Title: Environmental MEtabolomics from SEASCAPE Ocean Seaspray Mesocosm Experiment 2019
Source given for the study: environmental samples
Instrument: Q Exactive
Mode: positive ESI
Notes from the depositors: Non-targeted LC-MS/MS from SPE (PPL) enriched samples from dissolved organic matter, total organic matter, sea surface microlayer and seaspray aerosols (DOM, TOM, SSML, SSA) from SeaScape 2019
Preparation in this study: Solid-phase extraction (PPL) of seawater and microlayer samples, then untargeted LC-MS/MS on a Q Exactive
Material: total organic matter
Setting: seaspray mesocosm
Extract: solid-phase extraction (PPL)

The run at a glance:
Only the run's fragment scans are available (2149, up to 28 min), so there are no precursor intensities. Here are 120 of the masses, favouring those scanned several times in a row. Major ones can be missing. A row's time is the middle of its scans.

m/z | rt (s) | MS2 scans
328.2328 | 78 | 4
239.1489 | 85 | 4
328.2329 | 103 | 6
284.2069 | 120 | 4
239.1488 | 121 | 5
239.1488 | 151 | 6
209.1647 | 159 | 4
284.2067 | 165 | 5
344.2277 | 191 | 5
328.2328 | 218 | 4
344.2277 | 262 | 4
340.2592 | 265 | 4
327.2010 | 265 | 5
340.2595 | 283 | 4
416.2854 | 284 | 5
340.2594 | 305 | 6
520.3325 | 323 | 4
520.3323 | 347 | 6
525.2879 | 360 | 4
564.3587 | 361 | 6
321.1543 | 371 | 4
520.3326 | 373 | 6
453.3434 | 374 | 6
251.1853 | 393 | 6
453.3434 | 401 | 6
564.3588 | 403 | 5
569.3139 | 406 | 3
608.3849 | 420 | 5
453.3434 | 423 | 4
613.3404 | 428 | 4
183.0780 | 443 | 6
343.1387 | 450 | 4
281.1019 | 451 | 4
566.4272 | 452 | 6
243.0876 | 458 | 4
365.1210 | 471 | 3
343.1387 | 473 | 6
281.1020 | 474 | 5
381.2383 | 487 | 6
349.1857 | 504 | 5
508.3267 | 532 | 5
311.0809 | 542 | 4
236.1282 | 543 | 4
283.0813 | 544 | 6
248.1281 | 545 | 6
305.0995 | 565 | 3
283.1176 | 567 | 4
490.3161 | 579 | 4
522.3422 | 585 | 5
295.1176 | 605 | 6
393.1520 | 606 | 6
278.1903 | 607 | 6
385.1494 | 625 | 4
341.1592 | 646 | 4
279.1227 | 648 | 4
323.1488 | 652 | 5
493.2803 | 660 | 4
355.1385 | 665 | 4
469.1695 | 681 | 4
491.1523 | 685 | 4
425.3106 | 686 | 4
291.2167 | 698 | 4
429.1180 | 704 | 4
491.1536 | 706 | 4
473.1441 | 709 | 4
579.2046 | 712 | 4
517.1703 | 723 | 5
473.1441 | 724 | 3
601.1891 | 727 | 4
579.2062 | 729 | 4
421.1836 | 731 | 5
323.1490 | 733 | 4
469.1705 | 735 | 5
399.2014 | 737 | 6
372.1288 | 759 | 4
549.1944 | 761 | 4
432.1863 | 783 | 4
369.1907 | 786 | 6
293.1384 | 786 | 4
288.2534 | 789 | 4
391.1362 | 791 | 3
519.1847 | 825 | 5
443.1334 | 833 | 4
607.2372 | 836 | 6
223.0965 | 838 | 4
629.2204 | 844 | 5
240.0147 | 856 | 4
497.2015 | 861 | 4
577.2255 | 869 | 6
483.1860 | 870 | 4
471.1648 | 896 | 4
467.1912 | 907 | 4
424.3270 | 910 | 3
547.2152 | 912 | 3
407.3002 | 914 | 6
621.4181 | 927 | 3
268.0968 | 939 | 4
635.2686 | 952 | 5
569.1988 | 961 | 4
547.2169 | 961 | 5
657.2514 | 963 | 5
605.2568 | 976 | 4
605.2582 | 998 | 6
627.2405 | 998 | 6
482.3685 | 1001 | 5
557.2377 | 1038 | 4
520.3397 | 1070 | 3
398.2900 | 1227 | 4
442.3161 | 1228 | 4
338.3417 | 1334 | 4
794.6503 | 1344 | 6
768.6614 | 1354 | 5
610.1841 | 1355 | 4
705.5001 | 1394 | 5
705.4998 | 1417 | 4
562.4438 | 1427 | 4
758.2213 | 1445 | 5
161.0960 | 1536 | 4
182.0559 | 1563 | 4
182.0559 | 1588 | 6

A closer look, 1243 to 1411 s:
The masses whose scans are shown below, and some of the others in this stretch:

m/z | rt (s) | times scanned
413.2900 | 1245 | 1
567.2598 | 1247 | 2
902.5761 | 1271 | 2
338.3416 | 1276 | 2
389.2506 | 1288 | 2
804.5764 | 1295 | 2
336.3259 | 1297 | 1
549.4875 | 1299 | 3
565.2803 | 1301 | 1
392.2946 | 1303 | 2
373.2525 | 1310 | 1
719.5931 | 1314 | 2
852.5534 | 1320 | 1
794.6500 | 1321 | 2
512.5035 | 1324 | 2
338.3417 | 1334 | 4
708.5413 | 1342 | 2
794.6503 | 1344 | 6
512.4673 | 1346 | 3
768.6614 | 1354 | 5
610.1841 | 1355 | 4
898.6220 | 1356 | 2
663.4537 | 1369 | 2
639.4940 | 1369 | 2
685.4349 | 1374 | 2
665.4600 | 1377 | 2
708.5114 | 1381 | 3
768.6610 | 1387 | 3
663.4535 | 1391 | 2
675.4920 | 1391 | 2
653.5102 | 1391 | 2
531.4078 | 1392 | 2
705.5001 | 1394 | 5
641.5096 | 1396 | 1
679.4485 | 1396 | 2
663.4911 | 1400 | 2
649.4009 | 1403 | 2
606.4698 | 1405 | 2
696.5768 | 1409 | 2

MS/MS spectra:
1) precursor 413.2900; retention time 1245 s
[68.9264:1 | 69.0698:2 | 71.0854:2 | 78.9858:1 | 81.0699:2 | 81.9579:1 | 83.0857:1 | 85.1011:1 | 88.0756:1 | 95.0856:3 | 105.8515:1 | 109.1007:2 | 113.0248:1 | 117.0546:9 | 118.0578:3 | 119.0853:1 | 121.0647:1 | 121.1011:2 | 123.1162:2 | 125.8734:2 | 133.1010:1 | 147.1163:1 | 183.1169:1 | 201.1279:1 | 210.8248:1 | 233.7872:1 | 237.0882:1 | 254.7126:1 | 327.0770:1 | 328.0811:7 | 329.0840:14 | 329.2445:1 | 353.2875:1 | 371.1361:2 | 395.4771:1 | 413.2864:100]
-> Low-mass fragments fit 147.1163 C11H15+, 133.1010 C10H13+, 121.1011 C9H13+, 121.0647 C8H9O+, 119.0853 C9H11+, 117.0546 C5H9O3+, 109.1007 C8H13+, 95.0856 C7H11+, 88.0756 C4H10NO+, 85.1011 C6H13+, 83.0857 C6H11+, 81.0699 C6H9+, 71.0854 C5H11+, 69.0698 C5H9+. No confident formula. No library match.

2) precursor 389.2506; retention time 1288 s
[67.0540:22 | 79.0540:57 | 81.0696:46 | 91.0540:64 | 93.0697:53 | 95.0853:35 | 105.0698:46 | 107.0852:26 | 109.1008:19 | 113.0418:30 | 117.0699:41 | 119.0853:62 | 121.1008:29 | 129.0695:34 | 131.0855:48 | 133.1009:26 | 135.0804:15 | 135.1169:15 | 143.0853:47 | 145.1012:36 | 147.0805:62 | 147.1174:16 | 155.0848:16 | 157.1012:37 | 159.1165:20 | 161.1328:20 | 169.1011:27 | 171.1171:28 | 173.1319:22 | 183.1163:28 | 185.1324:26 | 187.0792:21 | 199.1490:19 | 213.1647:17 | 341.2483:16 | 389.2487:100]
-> Low-mass fragments fit 173.1319 C13H17+, 171.1171 C13H15+, 169.1011 C13H13+, 161.1328 C12H17+, 159.1165 C12H15+, 157.1012 C12H13+, 145.1012 C11H13+, 143.0853 C11H11+, 135.1169 C10H15+, 135.0804 C9H11O+, 133.1009 C10H13+, 131.0855 C10H11+, 129.0695 C10H9+, 121.1008 C9H13+, 119.0853 C9H11+, 117.0699 C9H9+, 109.1008 C8H13+, 107.0852 C8H11+, 105.0698 C8H9+, 95.0853 C7H11+, 93.0697 C7H9+, 91.0540 C7H7+, 81.0696 C6H9+, 79.0540 C6H7+, 67.0540 C5H7+. Tentative formulas, best first: C24H37O2S+, score 0.16; C18H38NaO7+, score 0.12. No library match.

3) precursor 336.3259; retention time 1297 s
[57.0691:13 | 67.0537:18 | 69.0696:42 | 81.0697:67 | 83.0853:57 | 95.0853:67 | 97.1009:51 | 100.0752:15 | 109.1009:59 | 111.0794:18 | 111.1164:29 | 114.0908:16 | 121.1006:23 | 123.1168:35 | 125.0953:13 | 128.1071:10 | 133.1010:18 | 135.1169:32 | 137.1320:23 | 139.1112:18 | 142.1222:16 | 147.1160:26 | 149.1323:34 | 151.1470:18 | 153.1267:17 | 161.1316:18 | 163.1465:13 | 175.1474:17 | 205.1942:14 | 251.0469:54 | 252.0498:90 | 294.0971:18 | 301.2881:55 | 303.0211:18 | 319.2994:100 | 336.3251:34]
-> Tentatively the lipid FA 22:2 amide (C22H41NO, [M+H]+). Confidence 0.64.
Peak formulas, by exact mass:
  m/z 336.3251 C22H42NO+ precursor
  m/z 319.2994 C22H39O+ loss of NH3
  m/z 301.2881 C22H37+ loss of H2O + NH3
  m/z 205.1942 C15H25+ loss of C7H17NO
  m/z 175.1474 C13H19+
  m/z 161.1316 C12H17+
  m/z 153.1267 C10H17O+ loss of C12H25N
  m/z 149.1323 C11H17+ loss of C11H25NO
  m/z 147.1160 C11H15+
  m/z 142.1222 C8H16NO+ loss of C14H26
  m/z 139.1112 C9H15O+ loss of C13H27N
  m/z 137.1320 C10H17+ loss of C12H25NO
  m/z 135.1169 C10H15+
  m/z 133.1010 C10H13+
  m/z 128.1071 C7H14NO+
  m/z 125.0953 C8H13O+
  m/z 123.1168 C9H15+
  m/z 121.1006 C9H13+
  m/z 114.0908 C6H12NO+
  m/z 111.1164 C8H15+
  m/z 111.0794 C7H11O+
  m/z 109.1009 C8H13+
  m/z 100.0752 C5H10NO+
  m/z 97.1009 C7H13+
  m/z 95.0853 C7H11+
  m/z 83.0853 C6H11+
  m/z 81.0697 C6H9+
  m/z 69.0696 C5H9+
  m/z 67.0537 C5H7+
  m/z 57.0691 C4H9+

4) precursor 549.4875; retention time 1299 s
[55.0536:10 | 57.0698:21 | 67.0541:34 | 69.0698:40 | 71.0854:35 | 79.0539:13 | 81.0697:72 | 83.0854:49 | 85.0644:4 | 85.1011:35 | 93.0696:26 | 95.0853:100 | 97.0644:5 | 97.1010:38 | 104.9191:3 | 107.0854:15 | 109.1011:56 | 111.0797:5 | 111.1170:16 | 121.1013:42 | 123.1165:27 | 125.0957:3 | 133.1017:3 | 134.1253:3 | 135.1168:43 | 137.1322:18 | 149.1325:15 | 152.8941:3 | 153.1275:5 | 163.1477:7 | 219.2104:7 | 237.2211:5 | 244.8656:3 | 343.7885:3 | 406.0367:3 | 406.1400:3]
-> Ion C35H65O4+, likely [M+H-H2O]+ of C35H66O5; structure open. Confidence 0.90. Class: Glycerolipids.
Peak formulas, by exact mass:
  m/z 237.2211 C16H29O+
  m/z 219.2104 C16H27+
  m/z 163.1477 C12H19+
  m/z 153.1275 C10H17O+
  m/z 149.1325 C11H17+
  m/z 137.1322 C10H17+
  m/z 135.1168 C10H15+
  m/z 123.1165 C9H15+
  m/z 121.1013 C9H13+
  m/z 111.1170 C8H15+
  m/z 111.0797 C7H11O+
  m/z 109.1011 C8H13+
  m/z 107.0854 C8H11+
  m/z 97.1010 C7H13+
  m/z 97.0644 C6H9O+
  m/z 95.0853 C7H11+
  m/z 93.0696 C7H9+
  m/z 85.1011 C6H13+
  m/z 83.0854 C6H11+
  m/z 81.0697 C6H9+
  m/z 79.0539 C6H7+
  m/z 71.0854 C5H11+
  m/z 69.0698 C5H9+
  m/z 67.0541 C5H7+
  m/z 57.0698 C4H9+
  m/z 55.0536 C4H7+

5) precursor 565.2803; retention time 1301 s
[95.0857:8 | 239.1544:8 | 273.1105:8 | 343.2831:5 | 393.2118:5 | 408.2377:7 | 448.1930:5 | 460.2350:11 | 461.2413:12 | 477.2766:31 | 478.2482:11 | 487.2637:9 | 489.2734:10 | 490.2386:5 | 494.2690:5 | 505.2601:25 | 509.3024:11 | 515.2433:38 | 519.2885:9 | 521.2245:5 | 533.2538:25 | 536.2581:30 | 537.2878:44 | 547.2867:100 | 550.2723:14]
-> Ion C34H37N4O4+, likely [M+H]+ of C34H36N4O4; structure open.

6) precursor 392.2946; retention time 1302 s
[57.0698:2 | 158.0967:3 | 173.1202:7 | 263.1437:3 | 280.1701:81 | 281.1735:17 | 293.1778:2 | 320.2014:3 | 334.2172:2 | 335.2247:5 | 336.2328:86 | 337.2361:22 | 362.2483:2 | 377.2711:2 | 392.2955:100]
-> Ion C27H38NO+, likely [M+H]+ of C27H37NO; structure open. Confidence 0.79.
Peak formulas, by exact mass:
  m/z 392.2955 C27H38NO+ precursor
  m/z 336.2328 C23H30NO+ loss of C4H8
  m/z 280.1701 C19H22NO+ loss of C8H16

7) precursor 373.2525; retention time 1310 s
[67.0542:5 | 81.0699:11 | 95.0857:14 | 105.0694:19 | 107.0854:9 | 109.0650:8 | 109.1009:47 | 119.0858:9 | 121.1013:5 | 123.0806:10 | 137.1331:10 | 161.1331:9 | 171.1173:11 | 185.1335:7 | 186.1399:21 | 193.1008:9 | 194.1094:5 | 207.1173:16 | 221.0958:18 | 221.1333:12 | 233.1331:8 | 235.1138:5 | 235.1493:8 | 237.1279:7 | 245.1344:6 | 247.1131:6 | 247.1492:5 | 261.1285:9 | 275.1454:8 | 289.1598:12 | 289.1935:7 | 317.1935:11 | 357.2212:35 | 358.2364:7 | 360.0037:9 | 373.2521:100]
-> Tentative formulas, best first: C27H33O+, score 0.74. If C27H33O+: assigned product ions: 357.2212 C26H29O+, 237.1279 C17H17O+, 233.1331 C18H17+, 221.0958 C16H13O+, 207.1173 C16H15+, 193.1008 C15H13+, 171.1173 C13H15+, 161.1331 C12H17+, 137.1331 C10H17+, 123.0806 C8H11O+, 121.1013 C9H13+, 119.0858 C9H11+, 109.1009 C8H13+, 109.0650 C7H9O+, 107.0854 C8H11+, 105.0694 C8H9+, 95.0857 C7H11+, 81.0699 C6H9+, 67.0542 C5H7+. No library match.

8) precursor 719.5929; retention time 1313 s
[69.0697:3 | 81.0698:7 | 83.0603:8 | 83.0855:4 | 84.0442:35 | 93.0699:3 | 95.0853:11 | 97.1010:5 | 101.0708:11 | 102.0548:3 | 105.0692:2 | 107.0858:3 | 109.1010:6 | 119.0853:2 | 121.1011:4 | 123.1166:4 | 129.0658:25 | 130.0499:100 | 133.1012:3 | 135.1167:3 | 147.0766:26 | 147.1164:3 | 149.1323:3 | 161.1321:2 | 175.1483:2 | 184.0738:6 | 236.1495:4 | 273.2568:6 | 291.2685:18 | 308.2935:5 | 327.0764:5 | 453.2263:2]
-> Ion formula probably C43H79N2O6+. Confidence 0.69.
Possible structures for C43H78N2O6 [M+H]+ (probability):
  CCCCCCCCC=CCCCCCCCC(=O)OC(CCCCCCCC=CCCCCCCCC)CC(=O)NC(CCC(N)=O)C(=O)O (in silico): 11%
  CCCCCCCCC=CCCCCCCCC(=O)OC(C=CCCCCCCCC)CCCCCCCCC(=O)NC(CCC(N)=O)C(=O)O (in silico): 3%
  CCCCCCC=CCCCCCCCC(=O)OC(CCCC=CCCCCCCCC)CCCCCCCC(=O)NC(CCC(N)=O)C(=O)O (in silico): 3%
  not listed: 83%
Peak formulas, by exact mass:
  m/z 291.2685 C20H35O+
  m/z 273.2568 C20H33+
  m/z 236.1495 C10H22NO5+
  m/z 147.0766 C5H11N2O3+
  m/z 130.0499 C5H8NO3+
  m/z 129.0658 C5H9N2O2+
  m/z 121.1011 C9H13+
  m/z 109.1010 C8H13+
  m/z 101.0708 C4H9N2O+
  m/z 97.1010 C7H13+
  m/z 95.0853 C7H11+
  m/z 84.0442 C4H6NO+
  m/z 83.0603 C4H7N2+
  m/z 81.0698 C6H9+

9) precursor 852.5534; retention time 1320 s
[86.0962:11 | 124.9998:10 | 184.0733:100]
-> Likely the lipid PC 42:10;O (C50H80NO9P, [M+H-H2O]+). This scan alone may not settle the call. Confidence 0.71.
Peak formulas, by exact mass:
  m/z 184.0733 C5H15NO4P+
  m/z 124.9998 C2H6O4P+
  m/z 86.0962 C5H12N+

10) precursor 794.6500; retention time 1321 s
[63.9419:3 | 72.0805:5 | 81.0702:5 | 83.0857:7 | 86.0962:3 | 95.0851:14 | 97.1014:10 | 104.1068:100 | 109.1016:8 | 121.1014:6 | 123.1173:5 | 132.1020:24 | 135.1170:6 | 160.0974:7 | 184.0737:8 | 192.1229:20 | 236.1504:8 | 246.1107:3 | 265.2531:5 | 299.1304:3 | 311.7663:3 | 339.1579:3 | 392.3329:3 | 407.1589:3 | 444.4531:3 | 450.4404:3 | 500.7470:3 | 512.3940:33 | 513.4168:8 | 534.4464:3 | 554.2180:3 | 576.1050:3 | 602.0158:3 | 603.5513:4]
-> Ion formula probably C47H88NO8+.
Peak formulas, by exact mass:
  m/z 512.3940 C29H54NO6+
  m/z 265.2531 C18H33O+
  m/z 192.1229 C8H18NO4+
  m/z 160.0974 C7H14NO3+
  m/z 135.1170 C10H15+
  m/z 132.1020 C6H14NO2+
  m/z 123.1173 C9H15+
  m/z 121.1014 C9H13+
  m/z 109.1016 C8H13+
  m/z 104.1068 C5H14NO+
  m/z 97.1014 C7H13+
  m/z 95.0851 C7H11+
  m/z 83.0857 C6H11+
  m/z 81.0702 C6H9+
  m/z 72.0805 C4H10N+

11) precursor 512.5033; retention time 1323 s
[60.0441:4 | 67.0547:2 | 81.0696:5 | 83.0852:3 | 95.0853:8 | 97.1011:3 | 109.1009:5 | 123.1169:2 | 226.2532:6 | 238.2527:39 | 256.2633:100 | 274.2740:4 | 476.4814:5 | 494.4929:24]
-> Ion C32H66NO3+, likely [M+H]+ of C32H65NO3; structure open. Confidence 0.91. Class: Sphingolipids.
Peak formulas, by exact mass:
  m/z 494.4929 C32H64NO2+ loss of H2O
  m/z 476.4814 C32H62NO+ loss of 2 H2O
  m/z 274.2740 C16H36NO2+
  m/z 256.2633 C16H34NO+
  m/z 238.2527 C16H32N+
  m/z 226.2532 C15H32N+
  m/z 109.1009 C8H13+
  m/z 95.0853 C7H11+
  m/z 81.0696 C6H9+
  m/z 60.0441 C2H6NO+

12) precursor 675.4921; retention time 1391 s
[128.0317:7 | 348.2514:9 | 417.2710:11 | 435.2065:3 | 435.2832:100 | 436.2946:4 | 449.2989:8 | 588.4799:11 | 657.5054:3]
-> Ion C37H68N2NaO7+, likely [M+Na]+ of C37H68N2O7; structure open. Confidence 0.94. Class: Carboxylic acids and derivatives.
Possible structures for C37H68N2O7 [M+Na]+ (probability):
  CC(C)CCCCCCCC=CCCC(=O)OC(CCCCCCCCCCCC(C)C)CC(=O)NCC(=O)NC(CO)C(=O)O: 48%
  CCCCCC=CCCCCCCCC(=O)OC(CCCCCCCC)CCCCCCCC(=O)NCC(=O)NC(CO)C(=O)O: 14%
  CCCCCC=CCCCCCCCC(=O)OC(CCCCCCC)CCCCCCCCC(=O)NCC(=O)NC(CO)C(=O)O (in silico): 4%
  not listed: 34%
Peak formulas, by exact mass:
  m/z 449.2989 C23H42N2NaO5+
  m/z 435.2832 C22H40N2NaO5+
  m/z 417.2710 C22H38N2NaO4+
  m/z 348.2514 C19H35NNaO3+
  m/z 128.0317 C3H7NNaO3+

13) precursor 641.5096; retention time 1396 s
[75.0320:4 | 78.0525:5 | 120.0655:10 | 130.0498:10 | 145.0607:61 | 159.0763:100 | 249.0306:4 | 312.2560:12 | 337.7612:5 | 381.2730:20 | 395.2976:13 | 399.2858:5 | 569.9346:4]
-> Ion C36H69N2O7+, likely [M+H]+ of C36H68N2O7; structure open. Confidence 0.92.
Possible structures for C36H68N2O7 [M+H]+ (probability):
  CC(C)CCCCCCCCCCCC(=O)OC(CCCCCCCCCCC(C)C)CC(=O)NCC(=O)NC(CO)C(=O)O: 12%
  Topostin D (D640), CCCCCCCCCCCCCC(CC(=O)NCC(=O)NC(CO)C(=O)O)OC(=O)CCCCCCCCCCCC(C)C: 5%
  not listed: 83%
Peak formulas, by exact mass:
  m/z 399.2858 C21H39N2O5+
  m/z 312.2560 C21H32N2+•
  m/z 159.0763 C6H11N2O3+
  m/z 145.0607 C5H9N2O3+
  m/z 130.0498 C5H8NO3+
  m/z 120.0655 C4H10NO3+

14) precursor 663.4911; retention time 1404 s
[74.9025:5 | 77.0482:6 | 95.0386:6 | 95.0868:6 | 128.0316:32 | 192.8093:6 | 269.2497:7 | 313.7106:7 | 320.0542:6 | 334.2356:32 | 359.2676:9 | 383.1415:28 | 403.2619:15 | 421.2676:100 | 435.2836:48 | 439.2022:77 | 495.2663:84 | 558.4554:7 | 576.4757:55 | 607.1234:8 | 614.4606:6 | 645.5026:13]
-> Elutes with scan 13, and the two masses fit one molecule, C36H68N2O7, as [M+H]+ there and [M+Na]+ here. Tentatively Topostin D (D640), CCCCCCCCCCCCCC(CC(=O)NCC(=O)NC(CO)C(=O)O)OC(=O)CCCCCCCCCCCC(C)C or a related isomer (C36H68N2O7, [M+Na]+). Confidence 0.52.
Peak formulas, by exact mass:
  m/z 576.4757 C36H64O5+•
  m/z 435.2836 C22H40N2NaO5+
  m/z 421.2676 C21H38N2NaO5+
  m/z 359.2676 C20H36N2NaO2+
  m/z 334.2356 C18H33NNaO3+
  m/z 128.0316 C3H7NNaO3+

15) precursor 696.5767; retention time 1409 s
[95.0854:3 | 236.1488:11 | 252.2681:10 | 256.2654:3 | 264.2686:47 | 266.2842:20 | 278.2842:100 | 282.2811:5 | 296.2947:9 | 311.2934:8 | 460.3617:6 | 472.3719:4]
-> Ion C41H78NO7+, likely [M+H-H2O]+ of C41H79NO8; structure open. Confidence 0.96. Class: Sphingolipids.
Peak formulas, by exact mass:
  m/z 460.3617 C25H50NO6+
  m/z 311.2934 C20H39O2+
  m/z 296.2947 C19H38NO+
  m/z 278.2842 C19H36N+
  m/z 266.2842 C18H36N+
  m/z 264.2686 C18H34N+
  m/z 252.2681 C17H34N+
  m/z 236.1488 C10H22NO5+

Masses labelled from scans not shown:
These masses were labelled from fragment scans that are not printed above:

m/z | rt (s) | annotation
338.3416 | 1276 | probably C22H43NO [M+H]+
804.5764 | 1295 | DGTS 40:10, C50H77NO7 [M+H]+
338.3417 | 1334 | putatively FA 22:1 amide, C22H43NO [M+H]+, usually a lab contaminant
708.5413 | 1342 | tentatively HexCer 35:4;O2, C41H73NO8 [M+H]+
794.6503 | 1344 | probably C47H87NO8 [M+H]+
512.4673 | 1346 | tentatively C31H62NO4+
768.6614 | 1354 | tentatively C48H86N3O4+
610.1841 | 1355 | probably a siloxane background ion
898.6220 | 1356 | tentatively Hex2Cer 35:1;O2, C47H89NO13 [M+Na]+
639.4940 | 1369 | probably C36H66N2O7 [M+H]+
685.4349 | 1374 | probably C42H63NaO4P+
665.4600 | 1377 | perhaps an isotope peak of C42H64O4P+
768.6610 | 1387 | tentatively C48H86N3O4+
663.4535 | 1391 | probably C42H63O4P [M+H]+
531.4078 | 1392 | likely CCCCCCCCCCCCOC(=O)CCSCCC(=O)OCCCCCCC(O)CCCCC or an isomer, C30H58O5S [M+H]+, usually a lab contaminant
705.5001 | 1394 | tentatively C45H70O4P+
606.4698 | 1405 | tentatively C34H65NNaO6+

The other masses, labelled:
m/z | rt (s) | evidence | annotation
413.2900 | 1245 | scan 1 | unknown
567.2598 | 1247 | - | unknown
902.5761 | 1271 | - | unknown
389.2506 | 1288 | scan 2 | unknown
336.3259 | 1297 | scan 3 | tentatively FA 22:2 amide, C22H41NO [M+H]+, usually a lab contaminant
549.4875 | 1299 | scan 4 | probably C35H66O5 [M+H-H2O]+
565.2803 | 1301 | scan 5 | probably C34H36N4O4 [M+H]+
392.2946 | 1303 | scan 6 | probably C27H37NO [M+H]+
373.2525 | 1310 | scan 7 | unknown
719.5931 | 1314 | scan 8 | tentatively C43H79N2O6+
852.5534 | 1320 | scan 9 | likely PC 42:10;O, C50H80NO9P [M+H-H2O]+
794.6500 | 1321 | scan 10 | tentatively C47H88NO8+
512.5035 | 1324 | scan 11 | probably C32H65NO3 [M+H]+
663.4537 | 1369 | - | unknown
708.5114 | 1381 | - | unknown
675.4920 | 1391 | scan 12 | probably C37H68N2O7 [M+Na]+
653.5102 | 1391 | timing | probably [M+H]+ of the molecule that gives 675.4920 (C37H68N2O7)
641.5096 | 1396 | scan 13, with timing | probably [M+H]+ of the molecule that gives 663.4911 (tentatively Topostin D (D640) or an isomer)
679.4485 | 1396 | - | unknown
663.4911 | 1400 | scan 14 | tentatively Topostin D (D640) or an isomer, C36H68N2O7 [M+Na]+
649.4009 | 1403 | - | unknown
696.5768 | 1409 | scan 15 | probably C41H79NO8 [M+H-H2O]+

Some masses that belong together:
- At 1391 s, 2 masses probably come from one molecule, C37H68N2O7: 675.4920 [M+Na]+ and 653.5102 [M+H]+.
- At 1400 s, 2 masses probably come from one molecule, tentatively Topostin D (D640) or an isomer (C36H68N2O7): 663.4911 [M+Na]+ and 641.5096 [M+H]+.